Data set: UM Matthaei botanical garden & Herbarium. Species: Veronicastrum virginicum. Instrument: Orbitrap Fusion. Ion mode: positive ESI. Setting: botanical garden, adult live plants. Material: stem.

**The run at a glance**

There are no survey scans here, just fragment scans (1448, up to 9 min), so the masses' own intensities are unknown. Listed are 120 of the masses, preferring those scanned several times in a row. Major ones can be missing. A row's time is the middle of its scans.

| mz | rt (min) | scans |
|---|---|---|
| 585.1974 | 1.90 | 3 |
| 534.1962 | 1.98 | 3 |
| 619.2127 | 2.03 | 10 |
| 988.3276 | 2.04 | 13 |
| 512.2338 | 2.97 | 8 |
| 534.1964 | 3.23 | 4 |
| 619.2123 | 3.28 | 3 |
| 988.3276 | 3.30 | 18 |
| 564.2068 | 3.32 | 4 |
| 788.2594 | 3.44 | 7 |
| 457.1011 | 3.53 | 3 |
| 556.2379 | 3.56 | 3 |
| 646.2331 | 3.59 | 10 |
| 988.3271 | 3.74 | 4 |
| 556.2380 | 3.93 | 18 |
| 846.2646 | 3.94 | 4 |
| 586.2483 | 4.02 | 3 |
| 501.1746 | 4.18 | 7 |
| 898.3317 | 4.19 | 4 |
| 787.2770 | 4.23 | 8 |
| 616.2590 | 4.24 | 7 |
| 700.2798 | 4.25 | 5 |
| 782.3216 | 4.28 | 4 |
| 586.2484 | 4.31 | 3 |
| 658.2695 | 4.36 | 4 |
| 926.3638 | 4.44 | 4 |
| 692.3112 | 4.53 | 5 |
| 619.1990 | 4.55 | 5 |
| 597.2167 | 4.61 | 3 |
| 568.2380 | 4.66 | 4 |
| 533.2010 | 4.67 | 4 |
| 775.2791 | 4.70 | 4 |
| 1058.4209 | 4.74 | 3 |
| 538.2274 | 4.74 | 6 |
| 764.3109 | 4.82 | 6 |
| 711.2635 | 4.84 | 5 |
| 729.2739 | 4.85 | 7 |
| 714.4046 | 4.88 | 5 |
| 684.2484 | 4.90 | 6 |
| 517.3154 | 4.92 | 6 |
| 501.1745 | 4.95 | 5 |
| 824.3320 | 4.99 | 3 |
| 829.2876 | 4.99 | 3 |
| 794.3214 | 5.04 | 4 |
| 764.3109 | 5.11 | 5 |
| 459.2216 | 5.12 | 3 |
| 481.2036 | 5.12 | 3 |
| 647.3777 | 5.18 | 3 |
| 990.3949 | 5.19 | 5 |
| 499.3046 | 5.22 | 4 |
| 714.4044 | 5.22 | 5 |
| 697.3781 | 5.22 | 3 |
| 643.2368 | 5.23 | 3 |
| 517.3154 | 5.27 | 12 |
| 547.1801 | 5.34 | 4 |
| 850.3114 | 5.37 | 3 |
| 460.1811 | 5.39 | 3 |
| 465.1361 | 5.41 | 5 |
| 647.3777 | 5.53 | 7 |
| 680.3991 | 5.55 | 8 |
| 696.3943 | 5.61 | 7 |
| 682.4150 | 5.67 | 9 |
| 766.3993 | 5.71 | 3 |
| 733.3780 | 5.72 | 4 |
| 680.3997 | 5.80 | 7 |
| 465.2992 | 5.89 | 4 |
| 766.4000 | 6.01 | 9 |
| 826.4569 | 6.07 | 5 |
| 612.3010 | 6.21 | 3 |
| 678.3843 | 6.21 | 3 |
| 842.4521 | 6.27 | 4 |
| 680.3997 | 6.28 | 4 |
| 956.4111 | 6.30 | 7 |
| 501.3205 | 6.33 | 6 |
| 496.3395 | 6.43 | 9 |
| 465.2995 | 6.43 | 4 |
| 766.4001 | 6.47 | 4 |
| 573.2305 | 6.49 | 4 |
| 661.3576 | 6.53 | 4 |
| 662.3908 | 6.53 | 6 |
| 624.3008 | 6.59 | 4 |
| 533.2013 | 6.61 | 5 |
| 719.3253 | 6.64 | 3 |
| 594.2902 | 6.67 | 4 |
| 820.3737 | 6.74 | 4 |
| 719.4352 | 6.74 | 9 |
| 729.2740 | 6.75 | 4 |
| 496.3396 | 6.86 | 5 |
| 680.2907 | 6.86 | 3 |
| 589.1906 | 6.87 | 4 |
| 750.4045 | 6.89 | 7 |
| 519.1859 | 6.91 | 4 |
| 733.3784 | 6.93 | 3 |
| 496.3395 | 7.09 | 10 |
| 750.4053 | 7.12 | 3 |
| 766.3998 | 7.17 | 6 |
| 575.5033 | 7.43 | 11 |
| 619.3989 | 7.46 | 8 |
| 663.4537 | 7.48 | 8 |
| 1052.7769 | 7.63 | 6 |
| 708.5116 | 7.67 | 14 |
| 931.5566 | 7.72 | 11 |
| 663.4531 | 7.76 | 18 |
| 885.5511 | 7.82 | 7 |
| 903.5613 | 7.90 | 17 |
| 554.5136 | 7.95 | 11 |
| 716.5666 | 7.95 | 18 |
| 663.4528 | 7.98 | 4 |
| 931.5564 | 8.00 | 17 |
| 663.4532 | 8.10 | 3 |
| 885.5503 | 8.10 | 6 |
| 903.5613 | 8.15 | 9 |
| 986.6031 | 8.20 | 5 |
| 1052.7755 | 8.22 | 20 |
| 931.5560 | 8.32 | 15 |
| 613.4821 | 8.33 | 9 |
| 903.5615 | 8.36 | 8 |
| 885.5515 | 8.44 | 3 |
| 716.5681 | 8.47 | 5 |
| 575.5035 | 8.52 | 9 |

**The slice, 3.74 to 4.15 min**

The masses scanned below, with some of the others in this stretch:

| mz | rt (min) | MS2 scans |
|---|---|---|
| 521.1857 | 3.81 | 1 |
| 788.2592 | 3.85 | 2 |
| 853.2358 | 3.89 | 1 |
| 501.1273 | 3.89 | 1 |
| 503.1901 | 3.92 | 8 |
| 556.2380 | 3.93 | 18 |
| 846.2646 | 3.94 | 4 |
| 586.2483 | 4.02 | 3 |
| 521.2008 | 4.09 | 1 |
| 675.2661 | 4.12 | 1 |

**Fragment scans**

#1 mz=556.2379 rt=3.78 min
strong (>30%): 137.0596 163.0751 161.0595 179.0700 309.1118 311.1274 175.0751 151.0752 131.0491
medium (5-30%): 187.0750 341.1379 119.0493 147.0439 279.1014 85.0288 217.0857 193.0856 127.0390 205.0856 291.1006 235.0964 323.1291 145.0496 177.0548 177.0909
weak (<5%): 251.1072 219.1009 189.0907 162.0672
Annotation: Tentatively COc1cc(C(OC2OC(CO)C(O)C(O)C2O)C(CO)Oc2ccc(C=CCO)cc2OC)ccc1O or a related isomer (C26H34O12, [M+NH4]+).
Fragment ions: m/z 291.1006 C19H15O3+; m/z 279.1014 C18H15O3+; m/z 251.1072 C17H15O2+; m/z 235.0964 C13H15O4+; m/z 219.1009 C13H15O3+; m/z 217.0857 C13H13O3+; m/z 205.0856 C12H13O3+; m/z 193.0856 C11H13O3+; m/z 189.0907 C12H13O2+; m/z 187.0750 C12H11O2+; m/z 179.0700 C10H11O3+; m/z 177.0909 C11H13O2+; m/z 177.0548 C10H9O3+; m/z 175.0751 C11H11O2+; m/z 163.0751 C10H11O2+; m/z 161.0595 C10H9O2+; m/z 151.0752 C9H11O2+; m/z 147.0439 C9H7O2+; m/z 145.0496 C6H9O4+; m/z 137.0596 C8H9O2+; m/z 131.0491 C9H7O+; m/z 127.0390 C6H7O3+; m/z 119.0493 C8H7O+; m/z 85.0288 C4H5O2+

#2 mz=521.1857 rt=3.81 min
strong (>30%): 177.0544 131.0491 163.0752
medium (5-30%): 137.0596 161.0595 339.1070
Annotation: Ion formula probably C22H33O14+.
Fragment ions: m/z 339.1070 C16H19O8+; m/z 177.0544 C10H9O3+; m/z 163.0752 C10H11O2+; m/z 161.0595 C10H9O2+; m/z 137.0596 C8H9O2+; m/z 131.0491 C9H7O+

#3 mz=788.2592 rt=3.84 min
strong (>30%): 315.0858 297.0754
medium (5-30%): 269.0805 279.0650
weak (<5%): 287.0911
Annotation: C34H46NO20+; most likely C34H42O20 as [M+NH4]+. No structure assigned.
Fragment ions: m/z 315.0858 C17H15O6+; m/z 297.0754 C17H13O5+; m/z 287.0911 C16H15O5+; m/z 279.0650 C17H11O4+; m/z 269.0805 C16H13O4+

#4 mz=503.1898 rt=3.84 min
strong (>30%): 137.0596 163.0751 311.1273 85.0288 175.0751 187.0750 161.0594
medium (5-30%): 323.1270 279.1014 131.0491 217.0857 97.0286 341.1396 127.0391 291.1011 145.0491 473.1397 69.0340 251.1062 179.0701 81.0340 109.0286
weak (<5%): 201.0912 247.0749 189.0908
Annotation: The ion is C26H31O10+.
Fragment ions: m/z 341.1396 C20H21O5+; m/z 323.1270 C20H19O4+; m/z 311.1273 C19H19O4+; m/z 291.1011 C19H15O3+; m/z 279.1014 C18H15O3+; m/z 251.1062 C17H15O2+; m/z 247.0749 C17H11O2+; m/z 217.0857 C13H13O3+; m/z 201.0912 C13H13O2+; m/z 189.0908 C12H13O2+; m/z 187.0750 C12H11O2+; m/z 179.0701 C10H11O3+; m/z 175.0751 C11H11O2+; m/z 163.0751 C10H11O2+; m/z 161.0594 C10H9O2+; m/z 145.0491 C6H9O4+; m/z 137.0596 C8H9O2+; m/z 131.0491 C9H7O+; m/z 127.0391 C6H7O3+; m/z 109.0286 C6H5O2+; m/z 97.0286 C5H5O2+; m/z 85.0288 C4H5O2+; m/z 81.0340 C5H5O+; m/z 69.0340 C4H5O+

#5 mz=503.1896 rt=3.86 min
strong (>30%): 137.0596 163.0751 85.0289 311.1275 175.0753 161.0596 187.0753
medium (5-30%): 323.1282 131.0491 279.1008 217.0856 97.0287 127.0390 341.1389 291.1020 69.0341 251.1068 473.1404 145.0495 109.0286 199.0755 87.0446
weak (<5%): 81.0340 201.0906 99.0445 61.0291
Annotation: The ion is C26H31O10+.
Fragment ions: m/z 341.1389 C20H21O5+; m/z 323.1282 C20H19O4+; m/z 311.1275 C19H19O4+; m/z 291.1020 C19H15O3+; m/z 279.1008 C18H15O3+; m/z 251.1068 C17H15O2+; m/z 217.0856 C13H13O3+; m/z 201.0906 C13H13O2+; m/z 199.0755 C13H11O2+; m/z 187.0753 C12H11O2+; m/z 175.0753 C11H11O2+; m/z 163.0751 C10H11O2+; m/z 161.0596 C10H9O2+; m/z 145.0495 C6H9O4+; m/z 137.0596 C8H9O2+; m/z 131.0491 C9H7O+; m/z 127.0390 C6H7O3+; m/z 109.0286 C6H5O2+; m/z 99.0445 C5H7O2+; m/z 97.0287 C5H5O2+; m/z 87.0446 C4H7O2+; m/z 85.0289 C4H5O2+; m/z 81.0340 C5H5O+; m/z 69.0341 C4H5O+; m/z 61.0291 C2H5O2+

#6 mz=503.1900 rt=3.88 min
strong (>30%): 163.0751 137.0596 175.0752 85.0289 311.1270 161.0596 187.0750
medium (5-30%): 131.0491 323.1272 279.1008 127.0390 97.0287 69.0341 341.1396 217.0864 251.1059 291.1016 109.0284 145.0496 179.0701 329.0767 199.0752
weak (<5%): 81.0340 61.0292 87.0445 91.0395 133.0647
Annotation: The ion is C26H31O10+.
Fragment ions: m/z 341.1396 C20H21O5+; m/z 323.1272 C20H19O4+; m/z 311.1270 C19H19O4+; m/z 291.1016 C19H15O3+; m/z 279.1008 C18H15O3+; m/z 251.1059 C17H15O2+; m/z 217.0864 C13H13O3+; m/z 199.0752 C13H11O2+; m/z 187.0750 C12H11O2+; m/z 179.0701 C10H11O3+; m/z 175.0752 C11H11O2+; m/z 163.0751 C10H11O2+; m/z 161.0596 C10H9O2+; m/z 145.0496 C6H9O4+; m/z 137.0596 C8H9O2+; m/z 133.0647 C9H9O+; m/z 131.0491 C9H7O+; m/z 127.0390 C6H7O3+; m/z 109.0284 C6H5O2+; m/z 97.0287 C5H5O2+; m/z 91.0395 C3H7O3+; m/z 87.0445 C4H7O2+; m/z 85.0289 C4H5O2+; m/z 81.0340 C5H5O+; m/z 69.0341 C4H5O+; m/z 61.0292 C2H5O2+

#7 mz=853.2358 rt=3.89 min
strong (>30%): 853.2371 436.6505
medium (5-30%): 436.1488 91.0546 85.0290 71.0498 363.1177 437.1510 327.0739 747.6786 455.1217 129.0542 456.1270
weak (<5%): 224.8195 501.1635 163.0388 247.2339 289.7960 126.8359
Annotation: Ion formula probably C36H46NaO22+. Another ion of the same compound would help confirm this.
Fragment ions: m/z 853.2371 C36H46NaO22+ (precursor); m/z 456.1270 C20H24O12+•; m/z 436.1488 C23H25NaO7+•; m/z 363.1177 C29H15+; m/z 163.0388 C9H7O3+; m/z 129.0542 C6H9O3+; m/z 91.0546 C7H7+; m/z 85.0290 C4H5O2+; m/z 71.0498 C4H7O+

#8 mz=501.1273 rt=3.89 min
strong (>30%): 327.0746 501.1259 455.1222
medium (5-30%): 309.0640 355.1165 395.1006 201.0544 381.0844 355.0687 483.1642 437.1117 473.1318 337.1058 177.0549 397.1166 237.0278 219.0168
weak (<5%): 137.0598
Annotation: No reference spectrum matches. Formula candidates: C21H26ClN2O10+, score 0.10. Mass differences fit CH2O2 to 455.1222, C6H10O4 to 355.0687.

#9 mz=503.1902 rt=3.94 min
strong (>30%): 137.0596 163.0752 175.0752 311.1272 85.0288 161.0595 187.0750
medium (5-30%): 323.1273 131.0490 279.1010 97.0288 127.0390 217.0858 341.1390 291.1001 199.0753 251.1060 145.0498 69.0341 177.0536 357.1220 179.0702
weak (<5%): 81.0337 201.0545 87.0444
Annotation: The ion is C26H31O10+.
Fragment ions: m/z 341.1390 C20H21O5+; m/z 323.1273 C20H19O4+; m/z 311.1272 C19H19O4+; m/z 279.1010 C18H15O3+; m/z 251.1060 C17H15O2+; m/z 217.0858 C13H13O3+; m/z 201.0545 C12H9O3+; m/z 199.0753 C13H11O2+; m/z 187.0750 C12H11O2+; m/z 179.0702 C10H11O3+; m/z 175.0752 C11H11O2+; m/z 163.0752 C10H11O2+; m/z 161.0595 C10H9O2+; m/z 145.0498 C6H9O4+; m/z 137.0596 C8H9O2+; m/z 131.0490 C9H7O+; m/z 127.0390 C6H7O3+; m/z 97.0288 C5H5O2+; m/z 87.0444 C4H7O2+; m/z 85.0288 C4H5O2+; m/z 81.0337 C5H5O+; m/z 69.0341 C4H5O+

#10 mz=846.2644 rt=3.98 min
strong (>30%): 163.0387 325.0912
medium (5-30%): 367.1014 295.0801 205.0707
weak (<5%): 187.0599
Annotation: Tentatively O=C(C=Cc1ccc(OC2OC(CO)C(O)C(O)C2O)c(O)c1)OCC1OC(OC(=O)C=Cc2ccc(OC3OC(CO)C(O)C(O)C3O)c(O)c2)C(O)C(O)C1O or a related isomer (C36H44O22, [M+NH4]+).
Fragment ions: m/z 367.1014 C17H19O9+; m/z 325.0912 C15H17O8+; m/z 295.0801 C14H15O7+; m/z 205.0707 C8H13O6+; m/z 187.0599 C8H11O5+; m/z 163.0387 C9H7O3+

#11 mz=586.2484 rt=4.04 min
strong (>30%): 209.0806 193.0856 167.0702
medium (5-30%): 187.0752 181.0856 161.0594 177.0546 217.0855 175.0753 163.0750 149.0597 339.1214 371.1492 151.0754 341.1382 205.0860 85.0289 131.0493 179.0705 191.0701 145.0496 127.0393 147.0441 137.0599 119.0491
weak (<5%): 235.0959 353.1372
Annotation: Tentatively COc1cc(C=CCO)ccc1OC(CO)C(OC1OC(CO)C(O)C(O)C1O)c1cc(OC)c(O)c(OC)c1 or a related isomer (C27H36O13, [M+NH4]+).
Ranked candidates for C27H36O13 [M+NH4]+: COc1cc(C=CCO)ccc1OC(CO)C(OC1OC(CO)C(O)C(O)C1O)c1cc(OC)c(O)c(OC)c1, p=0.15; COc1cc(C=CCO)ccc1OC(CO)C(O)c1cc(OC)c(OC2OC(CO)C(O)C(O)C2O)c(OC)c1, p=0.07; Guaiacylglycerol beta-sinapyl ether 7-O-glucoside, COc1cc(C(OC2OC(CO)C(O)C(O)C2O)C(CO)Oc2c(OC)cc(C=CCO)cc2OC)ccc1O, p=0.04; Citrusin B, COc1cc(C(O)C(CO)Oc2c(OC)cc(C=CCO)cc2OC)ccc1OC1OC(CO)C(O)C(O)C1O, p=0.03; not listed, p=0.71
Fragment ions: m/z 235.0959 C13H15O4+; m/z 217.0855 C13H13O3+; m/z 209.0806 C11H13O4+; m/z 205.0860 C12H13O3+; m/z 193.0856 C11H13O3+; m/z 191.0701 C11H11O3+; m/z 187.0752 C12H11O2+; m/z 181.0856 C10H13O3+; m/z 179.0705 C10H11O3+; m/z 177.0546 C10H9O3+; m/z 175.0753 C11H11O2+; m/z 167.0702 C9H11O3+; m/z 163.0750 C10H11O2+; m/z 161.0594 C10H9O2+; m/z 151.0754 C9H11O2+; m/z 149.0597 C9H9O2+; m/z 147.0441 C9H7O2+; m/z 145.0496 C6H9O4+; m/z 137.0599 C8H9O2+; m/z 131.0493 C9H7O+; m/z 127.0393 C6H7O3+; m/z 119.0491 C8H7O+; m/z 85.0289 C4H5O2+

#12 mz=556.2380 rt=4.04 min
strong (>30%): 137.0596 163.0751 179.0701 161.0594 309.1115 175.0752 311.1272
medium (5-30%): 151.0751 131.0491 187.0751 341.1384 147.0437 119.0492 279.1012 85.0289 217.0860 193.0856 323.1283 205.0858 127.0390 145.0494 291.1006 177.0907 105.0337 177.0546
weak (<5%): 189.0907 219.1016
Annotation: Tentatively COc1cc(C(OC2OC(CO)C(O)C(O)C2O)C(CO)Oc2ccc(C=CCO)cc2OC)ccc1O or a related isomer (C26H34O12, [M+NH4]+).
Fragment ions: m/z 291.1006 C19H15O3+; m/z 279.1012 C18H15O3+; m/z 219.1016 C13H15O3+; m/z 217.0860 C13H13O3+; m/z 205.0858 C12H13O3+; m/z 193.0856 C11H13O3+; m/z 189.0907 C12H13O2+; m/z 187.0751 C12H11O2+; m/z 179.0701 C10H11O3+; m/z 177.0907 C11H13O2+; m/z 177.0546 C10H9O3+; m/z 175.0752 C11H11O2+; m/z 163.0751 C10H11O2+; m/z 161.0594 C10H9O2+; m/z 151.0751 C9H11O2+; m/z 147.0437 C9H7O2+; m/z 145.0494 C6H9O4+; m/z 137.0596 C8H9O2+; m/z 131.0491 C9H7O+; m/z 127.0390 C6H7O3+; m/z 119.0492 C8H7O+; m/z 105.0337 C7H5O+; m/z 85.0289 C4H5O2+

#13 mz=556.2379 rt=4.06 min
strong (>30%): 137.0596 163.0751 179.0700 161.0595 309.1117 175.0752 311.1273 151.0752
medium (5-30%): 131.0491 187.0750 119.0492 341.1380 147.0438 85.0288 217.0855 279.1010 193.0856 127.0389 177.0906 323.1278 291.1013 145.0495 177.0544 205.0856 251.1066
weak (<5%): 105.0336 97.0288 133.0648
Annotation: Tentatively COc1cc(C(OC2OC(CO)C(O)C(O)C2O)C(CO)Oc2ccc(C=CCO)cc2OC)ccc1O or a related isomer (C26H34O12, [M+NH4]+).
Fragment ions: m/z 291.1013 C19H15O3+; m/z 279.1010 C18H15O3+; m/z 251.1066 C17H15O2+; m/z 217.0855 C13H13O3+; m/z 205.0856 C12H13O3+; m/z 193.0856 C11H13O3+; m/z 187.0750 C12H11O2+; m/z 179.0700 C10H11O3+; m/z 177.0906 C11H13O2+; m/z 177.0544 C10H9O3+; m/z 175.0752 C11H11O2+; m/z 163.0751 C10H11O2+; m/z 161.0595 C10H9O2+; m/z 151.0752 C9H11O2+; m/z 147.0438 C9H7O2+; m/z 145.0495 C6H9O4+; m/z 137.0596 C8H9O2+; m/z 133.0648 C9H9O+; m/z 131.0491 C9H7O+; m/z 127.0389 C6H7O3+; m/z 119.0492 C8H7O+; m/z 105.0336 C7H5O+; m/z 97.0288 C5H5O2+; m/z 85.0288 C4H5O2+

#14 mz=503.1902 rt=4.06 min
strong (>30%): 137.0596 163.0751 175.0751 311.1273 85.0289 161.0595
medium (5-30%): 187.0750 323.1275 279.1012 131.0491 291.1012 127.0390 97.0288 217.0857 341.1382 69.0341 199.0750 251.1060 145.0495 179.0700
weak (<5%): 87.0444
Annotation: The ion is C26H31O10+.
Fragment ions: m/z 341.1382 C20H21O5+; m/z 323.1275 C20H19O4+; m/z 311.1273 C19H19O4+; m/z 291.1012 C19H15O3+; m/z 279.1012 C18H15O3+; m/z 251.1060 C17H15O2+; m/z 217.0857 C13H13O3+; m/z 199.0750 C13H11O2+; m/z 187.0750 C12H11O2+; m/z 179.0700 C10H11O3+; m/z 175.0751 C11H11O2+; m/z 163.0751 C10H11O2+; m/z 161.0595 C10H9O2+; m/z 145.0495 C6H9O4+; m/z 137.0596 C8H9O2+; m/z 131.0491 C9H7O+; m/z 127.0390 C6H7O3+; m/z 97.0288 C5H5O2+; m/z 87.0444 C4H7O2+; m/z 85.0289 C4H5O2+; m/z 69.0341 C4H5O+

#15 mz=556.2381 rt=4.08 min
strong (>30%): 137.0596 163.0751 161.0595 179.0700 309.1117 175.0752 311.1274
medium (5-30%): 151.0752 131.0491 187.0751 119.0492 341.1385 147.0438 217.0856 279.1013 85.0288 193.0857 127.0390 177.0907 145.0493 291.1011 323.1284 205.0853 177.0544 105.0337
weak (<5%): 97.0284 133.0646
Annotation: Tentatively COc1cc(C(OC2OC(CO)C(O)C(O)C2O)C(CO)Oc2ccc(C=CCO)cc2OC)ccc1O or a related isomer (C26H34O12, [M+NH4]+).
Fragment ions: m/z 291.1011 C19H15O3+; m/z 279.1013 C18H15O3+; m/z 217.0856 C13H13O3+; m/z 205.0853 C12H13O3+; m/z 193.0857 C11H13O3+; m/z 187.0751 C12H11O2+; m/z 179.0700 C10H11O3+; m/z 177.0907 C11H13O2+; m/z 177.0544 C10H9O3+; m/z 175.0752 C11H11O2+; m/z 163.0751 C10H11O2+; m/z 161.0595 C10H9O2+; m/z 151.0752 C9H11O2+; m/z 147.0438 C9H7O2+; m/z 145.0493 C6H9O4+; m/z 137.0596 C8H9O2+; m/z 133.0646 C9H9O+; m/z 131.0491 C9H7O+; m/z 127.0390 C6H7O3+; m/z 119.0492 C8H7O+; m/z 105.0337 C7H5O+; m/z 97.0284 C5H5O2+; m/z 85.0288 C4H5O2+

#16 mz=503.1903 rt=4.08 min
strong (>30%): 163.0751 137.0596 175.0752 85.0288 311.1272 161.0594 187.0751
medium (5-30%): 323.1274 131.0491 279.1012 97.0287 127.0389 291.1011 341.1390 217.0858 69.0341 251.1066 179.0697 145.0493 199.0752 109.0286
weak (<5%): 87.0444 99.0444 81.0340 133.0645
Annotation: The ion is C26H31O10+.
Fragment ions: m/z 341.1390 C20H21O5+; m/z 323.1274 C20H19O4+; m/z 311.1272 C19H19O4+; m/z 291.1011 C19H15O3+; m/z 279.1012 C18H15O3+; m/z 251.1066 C17H15O2+; m/z 217.0858 C13H13O3+; m/z 199.0752 C13H11O2+; m/z 187.0751 C12H11O2+; m/z 179.0697 C10H11O3+; m/z 175.0752 C11H11O2+; m/z 163.0751 C10H11O2+; m/z 161.0594 C10H9O2+; m/z 145.0493 C6H9O4+; m/z 137.0596 C8H9O2+; m/z 133.0645 C9H9O+; m/z 131.0491 C9H7O+; m/z 127.0389 C6H7O3+; m/z 109.0286 C6H5O2+; m/z 99.0444 C5H7O2+; m/z 97.0287 C5H5O2+; m/z 87.0444 C4H7O2+; m/z 85.0288 C4H5O2+; m/z 81.0340 C5H5O+; m/z 69.0341 C4H5O+

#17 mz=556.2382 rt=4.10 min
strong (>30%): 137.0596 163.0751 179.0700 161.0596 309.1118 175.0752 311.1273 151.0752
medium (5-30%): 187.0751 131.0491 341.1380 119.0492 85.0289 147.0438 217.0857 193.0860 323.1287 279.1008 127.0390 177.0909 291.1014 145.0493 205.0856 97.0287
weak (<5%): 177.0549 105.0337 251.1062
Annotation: Tentatively COc1cc(C(OC2OC(CO)C(O)C(O)C2O)C(CO)Oc2ccc(C=CCO)cc2OC)ccc1O or a related isomer (C26H34O12, [M+NH4]+).
Fragment ions: m/z 291.1014 C19H15O3+; m/z 279.1008 C18H15O3+; m/z 251.1062 C17H15O2+; m/z 217.0857 C13H13O3+; m/z 205.0856 C12H13O3+; m/z 193.0860 C11H13O3+; m/z 187.0751 C12H11O2+; m/z 179.0700 C10H11O3+; m/z 177.0909 C11H13O2+; m/z 177.0549 C10H9O3+; m/z 175.0752 C11H11O2+; m/z 163.0751 C10H11O2+; m/z 161.0596 C10H9O2+; m/z 151.0752 C9H11O2+; m/z 147.0438 C9H7O2+; m/z 145.0493 C6H9O4+; m/z 137.0596 C8H9O2+; m/z 131.0491 C9H7O+; m/z 127.0390 C6H7O3+; m/z 119.0492 C8H7O+; m/z 105.0337 C7H5O+; m/z 97.0287 C5H5O2+; m/z 85.0289 C4H5O2+

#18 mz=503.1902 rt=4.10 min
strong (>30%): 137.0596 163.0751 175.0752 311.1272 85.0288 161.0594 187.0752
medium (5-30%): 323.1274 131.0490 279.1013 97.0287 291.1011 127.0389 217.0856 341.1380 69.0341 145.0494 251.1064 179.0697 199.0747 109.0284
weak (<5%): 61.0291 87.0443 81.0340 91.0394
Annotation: The ion is C26H31O10+.
Fragment ions: m/z 341.1380 C20H21O5+; m/z 323.1274 C20H19O4+; m/z 311.1272 C19H19O4+; m/z 291.1011 C19H15O3+; m/z 279.1013 C18H15O3+; m/z 251.1064 C17H15O2+; m/z 217.0856 C13H13O3+; m/z 199.0747 C13H11O2+; m/z 187.0752 C12H11O2+; m/z 179.0697 C10H11O3+; m/z 175.0752 C11H11O2+; m/z 163.0751 C10H11O2+; m/z 161.0594 C10H9O2+; m/z 145.0494 C6H9O4+; m/z 137.0596 C8H9O2+; m/z 131.0490 C9H7O+; m/z 127.0389 C6H7O3+; m/z 109.0284 C6H5O2+; m/z 97.0287 C5H5O2+; m/z 91.0394 C3H7O3+; m/z 87.0443 C4H7O2+; m/z 85.0288 C4H5O2+; m/z 81.0340 C5H5O+; m/z 69.0341 C4H5O+; m/z 61.0291 C2H5O2+

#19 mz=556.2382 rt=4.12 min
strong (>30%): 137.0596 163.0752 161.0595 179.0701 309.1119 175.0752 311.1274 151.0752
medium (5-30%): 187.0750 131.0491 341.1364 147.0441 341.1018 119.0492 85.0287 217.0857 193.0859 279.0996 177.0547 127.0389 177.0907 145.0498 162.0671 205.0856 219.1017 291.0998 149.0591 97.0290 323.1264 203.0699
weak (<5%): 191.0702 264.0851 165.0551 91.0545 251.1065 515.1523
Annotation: Tentatively COc1cc(C(OC2OC(CO)C(O)C(O)C2O)C(CO)Oc2ccc(C=CCO)cc2OC)ccc1O or a related isomer (C26H34O12, [M+NH4]+).
Fragment ions: m/z 251.1065 C17H15O2+; m/z 219.1017 C13H15O3+; m/z 217.0857 C13H13O3+; m/z 205.0856 C12H13O3+; m/z 203.0699 C12H11O3+; m/z 193.0859 C11H13O3+; m/z 191.0702 C11H11O3+; m/z 187.0750 C12H11O2+; m/z 179.0701 C10H11O3+; m/z 177.0907 C11H13O2+; m/z 177.0547 C10H9O3+; m/z 175.0752 C11H11O2+; m/z 165.0551 C9H9O3+; m/z 163.0752 C10H11O2+; m/z 161.0595 C10H9O2+; m/z 151.0752 C9H11O2+; m/z 149.0591 C9H9O2+; m/z 147.0441 C9H7O2+; m/z 145.0498 C6H9O4+; m/z 137.0596 C8H9O2+; m/z 131.0491 C9H7O+; m/z 127.0389 C6H7O3+; m/z 119.0492 C8H7O+; m/z 97.0290 C5H5O2+; m/z 91.0545 C7H7+; m/z 85.0287 C4H5O2+

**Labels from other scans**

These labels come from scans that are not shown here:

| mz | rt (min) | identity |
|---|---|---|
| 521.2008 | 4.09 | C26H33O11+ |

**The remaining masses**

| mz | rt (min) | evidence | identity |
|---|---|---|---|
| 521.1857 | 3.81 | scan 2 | tentatively C22H33O14+ |
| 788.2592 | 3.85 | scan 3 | probably C34H42O20 [M+NH4]+ |
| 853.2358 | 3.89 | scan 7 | tentatively C36H46NaO22+ |
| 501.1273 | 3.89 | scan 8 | unassigned |
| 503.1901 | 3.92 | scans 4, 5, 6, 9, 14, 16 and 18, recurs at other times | C26H31O10+ (perhaps background, or a peak's tail) |
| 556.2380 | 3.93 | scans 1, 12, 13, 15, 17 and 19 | tentatively COc1cc(C(OC2OC(CO)C(O)C(O)C2O)C(CO)Oc2ccc(C=CCO)cc2OC)ccc1O or an isomer, C26H34O12 [M+NH4]+ |
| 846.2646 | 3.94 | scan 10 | tentatively O=C(C=Cc1ccc(OC2OC(CO)C(O)C(O)C2O)c(O)c1)OCC1OC(OC(=O)C=Cc2ccc(OC3OC(CO)C(O)C(O)C3O)c(O)c2)C(O)C(O)C1O or an isomer, C36H44O22 [M+NH4]+ |
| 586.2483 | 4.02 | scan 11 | tentatively COc1cc(C=CCO)ccc1OC(CO)C(OC1OC(CO)C(O)C(O)C1O)c1cc(OC)c(O)c(OC)c1 or an isomer, C27H36O13 [M+NH4]+ |
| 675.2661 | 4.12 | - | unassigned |